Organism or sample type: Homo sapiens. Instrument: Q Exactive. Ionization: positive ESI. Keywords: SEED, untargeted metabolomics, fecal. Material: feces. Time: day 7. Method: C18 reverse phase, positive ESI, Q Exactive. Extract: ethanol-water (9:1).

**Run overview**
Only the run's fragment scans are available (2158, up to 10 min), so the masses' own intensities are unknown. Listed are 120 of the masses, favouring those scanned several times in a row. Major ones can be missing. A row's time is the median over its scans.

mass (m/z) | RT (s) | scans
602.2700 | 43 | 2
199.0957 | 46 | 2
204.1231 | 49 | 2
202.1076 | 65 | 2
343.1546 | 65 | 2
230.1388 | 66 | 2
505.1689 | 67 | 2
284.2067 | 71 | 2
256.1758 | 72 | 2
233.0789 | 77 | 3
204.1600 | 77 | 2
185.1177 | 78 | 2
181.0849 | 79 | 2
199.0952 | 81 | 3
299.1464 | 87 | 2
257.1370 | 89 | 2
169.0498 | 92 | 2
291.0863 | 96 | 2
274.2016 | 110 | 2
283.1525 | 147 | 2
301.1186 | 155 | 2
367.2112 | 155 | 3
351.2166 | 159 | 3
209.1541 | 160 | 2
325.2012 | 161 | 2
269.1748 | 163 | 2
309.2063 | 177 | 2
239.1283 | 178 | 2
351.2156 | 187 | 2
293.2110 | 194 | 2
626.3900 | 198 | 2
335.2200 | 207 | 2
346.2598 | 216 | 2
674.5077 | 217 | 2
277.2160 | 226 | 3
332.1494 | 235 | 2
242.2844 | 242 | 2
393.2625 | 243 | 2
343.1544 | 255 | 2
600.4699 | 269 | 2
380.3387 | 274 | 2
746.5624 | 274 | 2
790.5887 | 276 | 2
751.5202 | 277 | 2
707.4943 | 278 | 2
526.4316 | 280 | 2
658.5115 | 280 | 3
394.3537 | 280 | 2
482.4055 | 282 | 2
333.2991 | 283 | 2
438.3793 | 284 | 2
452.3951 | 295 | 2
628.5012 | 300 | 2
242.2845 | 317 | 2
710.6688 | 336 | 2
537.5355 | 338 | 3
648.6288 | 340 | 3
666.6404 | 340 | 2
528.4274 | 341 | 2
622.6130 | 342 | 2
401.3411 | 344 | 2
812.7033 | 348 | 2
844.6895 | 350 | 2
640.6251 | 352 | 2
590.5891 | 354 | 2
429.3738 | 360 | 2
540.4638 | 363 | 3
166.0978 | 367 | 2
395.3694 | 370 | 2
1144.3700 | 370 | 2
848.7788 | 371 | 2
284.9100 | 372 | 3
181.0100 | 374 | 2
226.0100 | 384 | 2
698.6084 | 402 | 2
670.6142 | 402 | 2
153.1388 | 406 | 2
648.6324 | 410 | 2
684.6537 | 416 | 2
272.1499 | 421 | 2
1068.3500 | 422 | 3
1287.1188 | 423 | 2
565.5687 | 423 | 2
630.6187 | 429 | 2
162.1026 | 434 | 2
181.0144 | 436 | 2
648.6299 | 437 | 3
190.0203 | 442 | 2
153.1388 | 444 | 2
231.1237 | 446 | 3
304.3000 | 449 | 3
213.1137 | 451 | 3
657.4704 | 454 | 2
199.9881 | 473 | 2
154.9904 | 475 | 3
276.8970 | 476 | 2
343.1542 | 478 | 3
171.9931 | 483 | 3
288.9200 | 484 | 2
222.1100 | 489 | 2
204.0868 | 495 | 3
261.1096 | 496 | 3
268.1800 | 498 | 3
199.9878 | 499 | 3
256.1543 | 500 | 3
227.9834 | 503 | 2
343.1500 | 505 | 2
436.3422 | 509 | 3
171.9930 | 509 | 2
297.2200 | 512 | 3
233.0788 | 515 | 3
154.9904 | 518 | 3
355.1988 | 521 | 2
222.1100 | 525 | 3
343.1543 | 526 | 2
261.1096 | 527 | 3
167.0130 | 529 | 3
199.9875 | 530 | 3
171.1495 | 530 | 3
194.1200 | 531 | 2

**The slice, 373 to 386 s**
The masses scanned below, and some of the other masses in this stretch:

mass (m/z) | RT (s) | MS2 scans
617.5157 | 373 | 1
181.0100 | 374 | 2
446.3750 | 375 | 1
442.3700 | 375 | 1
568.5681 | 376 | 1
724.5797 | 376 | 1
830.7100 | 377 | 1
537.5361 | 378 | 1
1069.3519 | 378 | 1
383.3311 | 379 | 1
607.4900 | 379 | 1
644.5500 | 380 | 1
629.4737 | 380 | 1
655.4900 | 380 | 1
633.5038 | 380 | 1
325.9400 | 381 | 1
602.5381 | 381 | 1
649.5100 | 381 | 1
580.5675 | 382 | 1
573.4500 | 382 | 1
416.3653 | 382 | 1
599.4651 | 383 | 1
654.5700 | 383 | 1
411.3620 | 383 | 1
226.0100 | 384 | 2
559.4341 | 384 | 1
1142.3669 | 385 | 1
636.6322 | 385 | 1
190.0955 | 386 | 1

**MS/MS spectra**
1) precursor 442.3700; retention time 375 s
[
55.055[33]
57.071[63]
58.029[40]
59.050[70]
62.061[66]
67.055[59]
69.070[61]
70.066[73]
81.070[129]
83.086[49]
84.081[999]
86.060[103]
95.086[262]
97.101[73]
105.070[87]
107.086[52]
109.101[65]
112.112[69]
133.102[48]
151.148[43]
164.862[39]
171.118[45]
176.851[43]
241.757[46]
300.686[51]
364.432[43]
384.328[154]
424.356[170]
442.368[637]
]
Ion C29H48NO2+, likely [M+H]+ of C29H47NO2; structure open. This scan alone may not settle the call.
Fragment ions:
  m/z 442.368 C29H48NO2+ (precursor)
  m/z 424.356 C29H46NO+
  m/z 384.328 C26H42NO+
  m/z 171.118 C13H15+
  m/z 151.148 C11H19+
  m/z 133.102 C10H13+
  m/z 112.112 C7H14N+
  m/z 109.101 C8H13+
  m/z 107.086 C8H11+
  m/z 105.070 C8H9+
  m/z 97.101 C7H13+
  m/z 95.086 C7H11+
  m/z 86.060 C4H8NO+
  m/z 84.081 C5H10N+
  m/z 83.086 C6H11+
  m/z 81.070 C6H9+
  m/z 70.066 C4H8N+
  m/z 69.070 C5H9+
  m/z 67.055 C5H7+
  m/z 62.061 C2H8NO+
  m/z 59.050 C3H7O+
  m/z 57.071 C4H9+
Candidates for C29H47NO2 [M+H]+, with the chance of each:
  COC1CCC2(C)C(CCC3C4CCC5(CC(C)=C4CC32)OC2CC(C)CNC2C5C)C1, p=12%
  CC(CC1CCCCN(C)C1=O)C1CCC2C3CC=C4CC(O)CCC4(C)C3CCC12C, p=8%
  CCN1CCCC(CC(C)C2CCC3C4CC=C5CC(O)CCC5(C)C4CCC23C)C1=O, p=5%
  CC1=C2CC3C(CCC4CC(C)CCC43C)C2CCC2(C1)OC1CC(C)CN(O)C1C2C, p=3%
  not listed, p=72%

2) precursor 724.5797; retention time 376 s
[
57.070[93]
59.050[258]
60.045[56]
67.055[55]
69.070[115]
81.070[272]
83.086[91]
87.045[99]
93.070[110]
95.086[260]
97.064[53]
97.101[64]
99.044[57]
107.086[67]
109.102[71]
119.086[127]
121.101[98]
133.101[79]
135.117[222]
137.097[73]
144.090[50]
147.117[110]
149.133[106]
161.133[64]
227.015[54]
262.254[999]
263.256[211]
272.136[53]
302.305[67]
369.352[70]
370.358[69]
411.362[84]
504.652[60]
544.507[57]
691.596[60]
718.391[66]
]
By mass alone: 161.133 C12H17+, 149.133 C11H17+, 147.117 C11H15+, 135.117 C10H15+, 133.101 C10H13+, 121.101 C9H13+, 119.086 C9H11+, 109.102 C8H13+, 107.086 C8H11+, 97.101 C7H13+, 95.086 C7H11+, 93.070 C7H9+, 87.045 C4H7O2+, 83.086 C6H11+, 81.070 C6H9+, 69.070 C5H9+, 67.055 C5H7+, 60.045 C2H6NO+, 59.050 C3H7O+, 57.070 C4H9+. Formula: undetermined. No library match.

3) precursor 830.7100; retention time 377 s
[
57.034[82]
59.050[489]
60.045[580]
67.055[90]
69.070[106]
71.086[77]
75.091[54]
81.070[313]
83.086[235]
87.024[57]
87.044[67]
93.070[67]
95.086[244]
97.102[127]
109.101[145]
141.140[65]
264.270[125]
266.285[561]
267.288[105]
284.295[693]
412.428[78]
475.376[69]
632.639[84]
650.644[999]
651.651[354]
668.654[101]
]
Tentatively the lipid HexCer 42:0;O3 (C48H95NO9, [M+H]+).
Fragment ions:
  m/z 668.654 C42H86NO4+
  m/z 650.644 C42H84NO3+
  m/z 284.295 C18H38NO+
  m/z 266.285 C18H36N+
  m/z 264.270 C18H34N+
  m/z 109.101 C8H13+
  m/z 97.102 C7H13+
  m/z 95.086 C7H11+
  m/z 93.070 C7H9+
  m/z 87.044 C4H7O2+
  m/z 83.086 C6H11+
  m/z 81.070 C6H9+
  m/z 71.086 C5H11+
  m/z 69.070 C5H9+
  m/z 67.055 C5H7+
  m/z 60.045 C2H6NO+
  m/z 59.050 C3H7O+
  m/z 57.034 C3H5O+

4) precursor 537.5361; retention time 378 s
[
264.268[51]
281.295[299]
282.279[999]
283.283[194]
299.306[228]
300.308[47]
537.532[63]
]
[M+H]+ of C34H68N2O2; a weak lead is N-[2-(hexadecanoylamino)ethyl]hexadecanamide, CCCCCCCCCCCCCCCC(=O)NCCNC(=O)CCCCCCCCCCCCCCC or something close to it. Likely class: Fatty Acyls.
Fragment ions:
  m/z 537.532 C34H69N2O2+ (precursor)
  m/z 299.306 C18H39N2O+
  m/z 282.279 C18H36NO+
  m/z 281.295 C18H37N2+
  m/z 264.268 C18H34N+

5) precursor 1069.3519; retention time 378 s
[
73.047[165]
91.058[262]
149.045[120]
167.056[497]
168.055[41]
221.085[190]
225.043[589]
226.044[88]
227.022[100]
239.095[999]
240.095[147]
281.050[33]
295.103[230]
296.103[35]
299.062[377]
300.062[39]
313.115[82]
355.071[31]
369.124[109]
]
Reads as siloxane background ion.

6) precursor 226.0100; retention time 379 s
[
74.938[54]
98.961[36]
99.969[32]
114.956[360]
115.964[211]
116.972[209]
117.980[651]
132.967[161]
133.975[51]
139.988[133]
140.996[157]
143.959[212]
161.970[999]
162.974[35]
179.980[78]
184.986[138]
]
Reads as inorganic or metal-containing ion.

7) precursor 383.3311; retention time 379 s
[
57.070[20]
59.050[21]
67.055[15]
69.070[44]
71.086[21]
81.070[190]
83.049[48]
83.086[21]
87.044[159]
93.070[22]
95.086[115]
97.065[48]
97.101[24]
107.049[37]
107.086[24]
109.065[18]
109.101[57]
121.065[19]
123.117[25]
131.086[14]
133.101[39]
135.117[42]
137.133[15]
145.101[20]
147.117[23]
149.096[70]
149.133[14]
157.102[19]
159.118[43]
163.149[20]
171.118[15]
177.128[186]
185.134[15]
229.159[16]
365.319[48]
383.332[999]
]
[M+H]+ of C27H42O; best candidate, uncertain: Cholest-4,6-Dien-3-One, CC(C)CCCC(C)C1CCC2C3C=CC4=CC(=O)CCC4(C)C3CCC12C. Likely class: Steroids and steroid derivatives.
Fragment ions:
  m/z 383.332 C27H43O+ (precursor)
  m/z 365.319 C27H41+
  m/z 229.159 C16H21O+
  m/z 185.134 C14H17+
  m/z 177.128 C12H17O+
  m/z 171.118 C13H15+
  m/z 163.149 C12H19+
  m/z 159.118 C12H15+
  m/z 157.102 C12H13+
  m/z 149.133 C11H17+
  m/z 149.096 C10H13O+
  m/z 147.117 C11H15+
  m/z 145.101 C11H13+
  m/z 137.133 C10H17+
  m/z 135.117 C10H15+
  m/z 133.101 C10H13+
  m/z 131.086 C10H11+
  m/z 123.117 C9H15+
  m/z 121.065 C8H9O+
  m/z 109.101 C8H13+
  m/z 109.065 C7H9O+
  m/z 107.086 C8H11+
  m/z 107.049 C7H7O+
  m/z 97.101 C7H13+
  m/z 97.065 C6H9O+
  m/z 95.086 C7H11+
  m/z 93.070 C7H9+
  m/z 83.086 C6H11+
  m/z 83.049 C5H7O+
  m/z 81.070 C6H9+
  m/z 71.086 C5H11+
  m/z 69.070 C5H9+
  m/z 67.055 C5H7+
  m/z 59.050 C3H7O+
  m/z 57.070 C4H9+
Candidates for C27H42O [M+H]+, with the chance of each:
  Cholest-4,6-Dien-3-One, CC(C)CCCC(C)C1CCC2C3C=CC4=CC(=O)CCC4(C)C3CCC12C, p=69%
  3,5-cholestadien-7-one, CC(C)CCCC(C)C1CCC2C3C(=O)C=C4C=CCCC4(C)C3CCC12C, p=9%
  not listed, p=22%

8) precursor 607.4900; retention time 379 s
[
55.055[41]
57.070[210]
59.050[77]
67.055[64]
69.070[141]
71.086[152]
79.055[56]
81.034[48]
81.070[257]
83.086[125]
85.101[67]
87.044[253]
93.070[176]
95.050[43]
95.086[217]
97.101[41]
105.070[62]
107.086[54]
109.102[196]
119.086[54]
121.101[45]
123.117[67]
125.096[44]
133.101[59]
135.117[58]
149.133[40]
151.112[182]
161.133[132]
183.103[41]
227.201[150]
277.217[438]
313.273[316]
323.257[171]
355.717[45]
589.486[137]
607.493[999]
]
Tentative composition C37H67O6+.
Fragment ions:
  m/z 607.493 C37H67O6+ (precursor)
  m/z 589.486 C37H65O5+
  m/z 323.257 C20H35O3+
  m/z 313.273 C19H37O3+
  m/z 277.217 C18H29O2+
  m/z 227.201 C14H27O2+
  m/z 183.103 C10H15O3+
  m/z 161.133 C12H17+
  m/z 151.112 C10H15O+
  m/z 149.133 C11H17+
  m/z 135.117 C10H15+
  m/z 133.101 C10H13+
  m/z 125.096 C8H13O+
  m/z 123.117 C9H15+
  m/z 121.101 C9H13+
  m/z 119.086 C9H11+
  m/z 109.102 C8H13+
  m/z 107.086 C8H11+
  m/z 105.070 C8H9+
  m/z 97.101 C7H13+
  m/z 95.086 C7H11+
  m/z 95.050 C6H7O+
  m/z 93.070 C7H9+
  m/z 87.044 C4H7O2+
  m/z 85.101 C6H13+
  m/z 83.086 C6H11+
  m/z 81.070 C6H9+
  m/z 81.034 C5H5O+
  m/z 79.055 C6H7+
  m/z 71.086 C5H11+
  m/z 69.070 C5H9+
  m/z 67.055 C5H7+
  m/z 59.050 C3H7O+
  m/z 57.070 C4H9+
  m/z 55.055 C4H7+

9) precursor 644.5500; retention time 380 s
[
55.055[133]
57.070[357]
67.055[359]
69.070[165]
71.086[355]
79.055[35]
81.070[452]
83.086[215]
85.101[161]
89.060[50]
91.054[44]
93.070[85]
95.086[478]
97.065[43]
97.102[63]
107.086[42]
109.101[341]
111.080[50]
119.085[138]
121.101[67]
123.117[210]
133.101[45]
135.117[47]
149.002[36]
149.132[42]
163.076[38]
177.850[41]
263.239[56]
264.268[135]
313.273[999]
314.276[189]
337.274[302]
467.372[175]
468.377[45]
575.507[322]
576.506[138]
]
Tentative composition C37H74NO7+.
Fragment ions:
  m/z 337.274 C21H37O3+
  m/z 313.273 C19H37O3+
  m/z 264.268 C18H34N+
  m/z 263.239 C18H31O+
  m/z 149.132 C11H17+
  m/z 135.117 C10H15+
  m/z 133.101 C10H13+
  m/z 123.117 C9H15+
  m/z 121.101 C9H13+
  m/z 119.085 C9H11+
  m/z 111.080 C7H11O+
  m/z 109.101 C8H13+
  m/z 107.086 C8H11+
  m/z 97.102 C7H13+
  m/z 97.065 C6H9O+
  m/z 95.086 C7H11+
  m/z 93.070 C7H9+
  m/z 91.054 C7H7+
  m/z 85.101 C6H13+
  m/z 83.086 C6H11+
  m/z 81.070 C6H9+
  m/z 71.086 C5H11+
  m/z 69.070 C5H9+
  m/z 67.055 C5H7+
  m/z 57.070 C4H9+
  m/z 55.055 C4H7+

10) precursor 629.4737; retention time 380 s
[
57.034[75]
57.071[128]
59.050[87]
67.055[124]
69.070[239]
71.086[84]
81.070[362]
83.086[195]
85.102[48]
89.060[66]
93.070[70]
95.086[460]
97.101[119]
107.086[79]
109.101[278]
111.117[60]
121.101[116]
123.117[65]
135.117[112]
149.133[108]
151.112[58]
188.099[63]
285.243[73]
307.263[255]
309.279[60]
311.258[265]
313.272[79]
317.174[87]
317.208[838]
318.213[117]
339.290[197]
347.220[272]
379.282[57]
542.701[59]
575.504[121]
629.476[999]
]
Tentative composition C37H66NaO6+.
Fragment ions:
  m/z 629.476 C37H66NaO6+ (precursor)
  m/z 379.282 C21H40NaO4+
  m/z 347.220 C19H32NaO4+
  m/z 339.290 C21H39O3+
  m/z 317.208 C18H30NaO3+
  m/z 309.279 C20H37O2+
  m/z 307.263 C20H35O2+
  m/z 285.243 C17H33O3+
  m/z 151.112 C10H15O+
  m/z 149.133 C11H17+
  m/z 135.117 C10H15+
  m/z 123.117 C9H15+
  m/z 121.101 C9H13+
  m/z 111.117 C8H15+
  m/z 109.101 C8H13+
  m/z 107.086 C8H11+
  m/z 97.101 C7H13+
  m/z 95.086 C7H11+
  m/z 93.070 C7H9+
  m/z 85.102 C6H13+
  m/z 83.086 C6H11+
  m/z 81.070 C6H9+
  m/z 71.086 C5H11+
  m/z 69.070 C5H9+
  m/z 67.055 C5H7+
  m/z 59.050 C3H7O+
  m/z 57.071 C4H9+
  m/z 57.034 C3H5O+

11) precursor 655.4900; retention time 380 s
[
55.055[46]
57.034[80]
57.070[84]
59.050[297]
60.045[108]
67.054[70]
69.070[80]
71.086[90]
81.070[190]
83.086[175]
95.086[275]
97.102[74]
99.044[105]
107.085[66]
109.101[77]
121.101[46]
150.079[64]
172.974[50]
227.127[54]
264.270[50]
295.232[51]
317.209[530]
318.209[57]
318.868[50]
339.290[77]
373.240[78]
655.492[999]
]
[M+Na]+ of C34H68N2O8; a weak lead is rhizochalin, CC(N)C(O)CCCCCCCC(=O)CCCCCCCCCCCCCCC(OC1OC(CO)C(O)C(O)C1O)C(C)N or something close to it. Another ion of the same compound would help confirm this.
Fragment ions:
  m/z 655.492 C34H68N2NaO8+ (precursor)
  m/z 339.290 C21H39O3+
  m/z 318.209 C19H28NO3+
  m/z 264.270 C18H34N+
  m/z 150.079 C8H10N2O+•
  m/z 121.101 C9H13+
  m/z 109.101 C8H13+
  m/z 107.085 C8H11+
  m/z 99.044 C5H7O2+
  m/z 97.102 C7H13+
  m/z 95.086 C7H11+
  m/z 83.086 C6H11+
  m/z 81.070 C6H9+
  m/z 71.086 C5H11+
  m/z 69.070 C5H9+
  m/z 67.054 C5H7+
  m/z 60.045 C2H6NO+
  m/z 59.050 C3H7O+
  m/z 57.070 C4H9+
  m/z 57.034 C3H5O+
  m/z 55.055 C4H7+

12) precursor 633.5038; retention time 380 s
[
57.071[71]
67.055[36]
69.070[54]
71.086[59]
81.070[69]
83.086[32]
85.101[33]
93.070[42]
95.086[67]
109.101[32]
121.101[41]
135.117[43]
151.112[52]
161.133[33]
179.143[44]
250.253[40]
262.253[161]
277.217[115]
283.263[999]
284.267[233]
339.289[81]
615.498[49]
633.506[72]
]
Comes out with scan 11, and together they fit one molecule, C34H68N2O8, as [M+Na]+ there and [M+H]+ here. [M+H]+ of C34H68N2O8; probably rhizochalin, CC(N)C(O)CCCCCCCC(=O)CCCCCCCCCCCCCCC(OC1OC(CO)C(O)C(O)C1O)C(C)N or a near isomer.
Fragment ions:
  m/z 633.506 C34H69N2O8+ (precursor)
  m/z 615.498 C34H67N2O7+
  m/z 339.289 C21H39O3+
  m/z 283.263 C18H35O2+
  m/z 277.217 C18H29O2+
  m/z 262.253 C18H32N+
  m/z 179.143 C12H19O+
  m/z 151.112 C10H15O+
  m/z 135.117 C10H15+
  m/z 121.101 C9H13+
  m/z 95.086 C7H11+
  m/z 93.070 C7H9+
  m/z 81.070 C6H9+
  m/z 71.086 C5H11+
  m/z 69.070 C5H9+
  m/z 57.071 C4H9+

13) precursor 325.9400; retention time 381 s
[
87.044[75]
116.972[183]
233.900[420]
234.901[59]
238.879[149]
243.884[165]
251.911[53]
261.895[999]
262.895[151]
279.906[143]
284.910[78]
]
Reads as inorganic or metal-containing ion.

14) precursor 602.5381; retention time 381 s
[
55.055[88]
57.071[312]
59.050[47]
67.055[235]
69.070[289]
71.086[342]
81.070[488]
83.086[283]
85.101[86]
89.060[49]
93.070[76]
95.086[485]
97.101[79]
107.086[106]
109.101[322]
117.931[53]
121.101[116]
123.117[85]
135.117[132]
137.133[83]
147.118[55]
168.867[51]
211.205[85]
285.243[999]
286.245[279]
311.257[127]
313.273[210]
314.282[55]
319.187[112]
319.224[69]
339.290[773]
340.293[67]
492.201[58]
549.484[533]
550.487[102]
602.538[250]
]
By mass alone: 147.118 C11H15+, 137.133 C10H17+, 135.117 C10H15+, 123.117 C9H15+, 121.101 C9H13+, 109.101 C8H13+, 107.086 C8H11+, 97.101 C7H13+, 95.086 C7H11+, 93.070 C7H9+, 85.101 C6H13+, 83.086 C6H11+, 81.070 C6H9+, 71.086 C5H11+, 69.070 C5H9+, 67.055 C5H7+, 57.071 C4H9+, 55.055 C4H7+. Formula: undetermined. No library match.

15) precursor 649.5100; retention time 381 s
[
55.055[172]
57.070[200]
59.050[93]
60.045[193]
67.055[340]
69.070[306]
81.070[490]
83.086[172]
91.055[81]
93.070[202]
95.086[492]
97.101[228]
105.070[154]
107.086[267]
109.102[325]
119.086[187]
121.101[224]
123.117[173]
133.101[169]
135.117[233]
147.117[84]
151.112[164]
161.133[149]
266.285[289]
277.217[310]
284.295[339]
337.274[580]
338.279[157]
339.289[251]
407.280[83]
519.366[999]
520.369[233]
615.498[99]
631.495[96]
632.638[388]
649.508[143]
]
By mass alone: 161.133 C12H17+, 151.112 C10H15O+, 147.117 C11H15+, 135.117 C10H15+, 133.101 C10H13+, 123.117 C9H15+, 121.101 C9H13+, 119.086 C9H11+, 109.102 C8H13+, 107.086 C8H11+, 105.070 C8H9+, 97.101 C7H13+, 95.086 C7H11+, 93.070 C7H9+, 91.055 C7H7+, 83.086 C6H11+, 81.070 C6H9+, 69.070 C5H9+, 67.055 C5H7+, 60.045 C2H6NO+, 59.050 C3H7O+, 57.070 C4H9+, 55.055 C4H7+. Formula: undetermined. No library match.

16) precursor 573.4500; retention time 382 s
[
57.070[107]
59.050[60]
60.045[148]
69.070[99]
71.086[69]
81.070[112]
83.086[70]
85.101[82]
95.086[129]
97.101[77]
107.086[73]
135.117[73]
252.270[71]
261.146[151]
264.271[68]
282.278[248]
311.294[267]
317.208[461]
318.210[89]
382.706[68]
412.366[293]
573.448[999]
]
By mass alone: 135.117 C10H15+, 107.086 C8H11+, 97.101 C7H13+, 95.086 C7H11+, 85.101 C6H13+, 83.086 C6H11+, 81.070 C6H9+, 71.086 C5H11+, 69.070 C5H9+, 60.045 C2H6NO+, 59.050 C3H7O+, 57.070 C4H9+. Candidate ion formulas, none certain: C31H61N2O7+, score 0.10. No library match.

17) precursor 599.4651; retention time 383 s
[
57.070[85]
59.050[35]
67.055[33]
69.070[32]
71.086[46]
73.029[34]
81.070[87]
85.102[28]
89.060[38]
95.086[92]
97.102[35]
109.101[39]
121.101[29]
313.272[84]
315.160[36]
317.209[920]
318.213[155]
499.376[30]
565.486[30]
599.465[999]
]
Tentative composition C36H64NaO5+. This scan alone may not settle the call.
Fragment ions:
  m/z 599.465 C36H64NaO5+ (precursor)
  m/z 317.209 C18H30NaO3+
  m/z 313.272 C19H37O3+
  m/z 109.101 C8H13+
  m/z 95.086 C7H11+
  m/z 81.070 C6H9+
  m/z 71.086 C5H11+
  m/z 57.070 C4H9+

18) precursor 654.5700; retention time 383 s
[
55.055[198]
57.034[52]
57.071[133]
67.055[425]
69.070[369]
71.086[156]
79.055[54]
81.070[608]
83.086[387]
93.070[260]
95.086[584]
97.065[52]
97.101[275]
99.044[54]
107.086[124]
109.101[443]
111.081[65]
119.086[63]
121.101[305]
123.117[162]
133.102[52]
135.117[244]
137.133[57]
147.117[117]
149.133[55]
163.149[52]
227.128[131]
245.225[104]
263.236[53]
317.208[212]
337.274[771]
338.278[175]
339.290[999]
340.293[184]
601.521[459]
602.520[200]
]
Tentative composition C39H76NO6+.
Fragment ions:
  m/z 601.521 C39H69O4+
  m/z 339.290 C21H39O3+
  m/z 337.274 C21H37O3+
  m/z 263.236 C18H31O+
  m/z 245.225 C18H29+
  m/z 227.128 C12H19O4+
  m/z 163.149 C12H19+
  m/z 149.133 C11H17+
  m/z 147.117 C11H15+
  m/z 137.133 C10H17+
  m/z 135.117 C10H15+
  m/z 133.102 C10H13+
  m/z 123.117 C9H15+
  m/z 121.101 C9H13+
  m/z 119.086 C9H11+
  m/z 111.081 C7H11O+
  m/z 109.101 C8H13+
  m/z 107.086 C8H11+
  m/z 99.044 C5H7O2+
  m/z 97.101 C7H13+
  m/z 97.065 C6H9O+
  m/z 95.086 C7H11+
  m/z 93.070 C7H9+
  m/z 83.086 C6H11+
  m/z 81.070 C6H9+
  m/z 79.055 C6H7+
  m/z 71.086 C5H11+
  m/z 69.070 C5H9+
  m/z 67.055 C5H7+
  m/z 57.071 C4H9+
  m/z 57.034 C3H5O+
  m/z 55.055 C4H7+

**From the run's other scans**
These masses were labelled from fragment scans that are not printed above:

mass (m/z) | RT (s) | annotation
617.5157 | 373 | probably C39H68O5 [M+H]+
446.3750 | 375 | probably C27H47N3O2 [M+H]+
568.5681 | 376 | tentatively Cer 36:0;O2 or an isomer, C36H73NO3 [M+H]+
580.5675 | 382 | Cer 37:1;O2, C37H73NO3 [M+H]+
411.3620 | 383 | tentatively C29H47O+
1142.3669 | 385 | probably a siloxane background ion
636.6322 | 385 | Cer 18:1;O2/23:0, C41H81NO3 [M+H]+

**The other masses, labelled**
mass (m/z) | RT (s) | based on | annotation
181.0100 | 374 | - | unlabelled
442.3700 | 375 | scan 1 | probably C29H47NO2 [M+H]+
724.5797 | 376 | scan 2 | unlabelled
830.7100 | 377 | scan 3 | tentatively HexCer 42:0;O3, C48H95NO9 [M+H]+
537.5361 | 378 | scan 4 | tentatively N-[2-(hexadecanoylamino)ethyl]hexadecanamide or an isomer, C34H68N2O2 [M+H]+, usually a lab contaminant
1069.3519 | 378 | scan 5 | probably a siloxane background ion
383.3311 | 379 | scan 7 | tentatively Cholest-4,6-Dien-3-One, C27H42O [M+H]+
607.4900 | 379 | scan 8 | tentatively C37H67O6+
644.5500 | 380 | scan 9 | tentatively C37H74NO7+
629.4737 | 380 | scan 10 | tentatively C37H66NaO6+
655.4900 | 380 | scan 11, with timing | probably [M+Na]+ of the molecule that gives 633.5038 (likely rhizochalin or an isomer)
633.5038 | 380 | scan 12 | likely rhizochalin or an isomer, C34H68N2O8 [M+H]+
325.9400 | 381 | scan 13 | probably an inorganic or metal-containing ion
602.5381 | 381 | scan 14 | unlabelled
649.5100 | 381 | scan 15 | unlabelled
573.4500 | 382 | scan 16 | unlabelled
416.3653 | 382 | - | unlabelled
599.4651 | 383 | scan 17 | tentatively C36H64NaO5+
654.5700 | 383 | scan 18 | tentatively C39H76NO6+
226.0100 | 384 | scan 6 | probably an inorganic or metal-containing ion
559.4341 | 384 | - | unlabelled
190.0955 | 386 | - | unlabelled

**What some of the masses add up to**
- At 380 s, 2 masses probably come from one molecule, likely rhizochalin or an isomer (C34H68N2O8): 633.5038 [M+H]+ and 655.4900 [M+Na]+.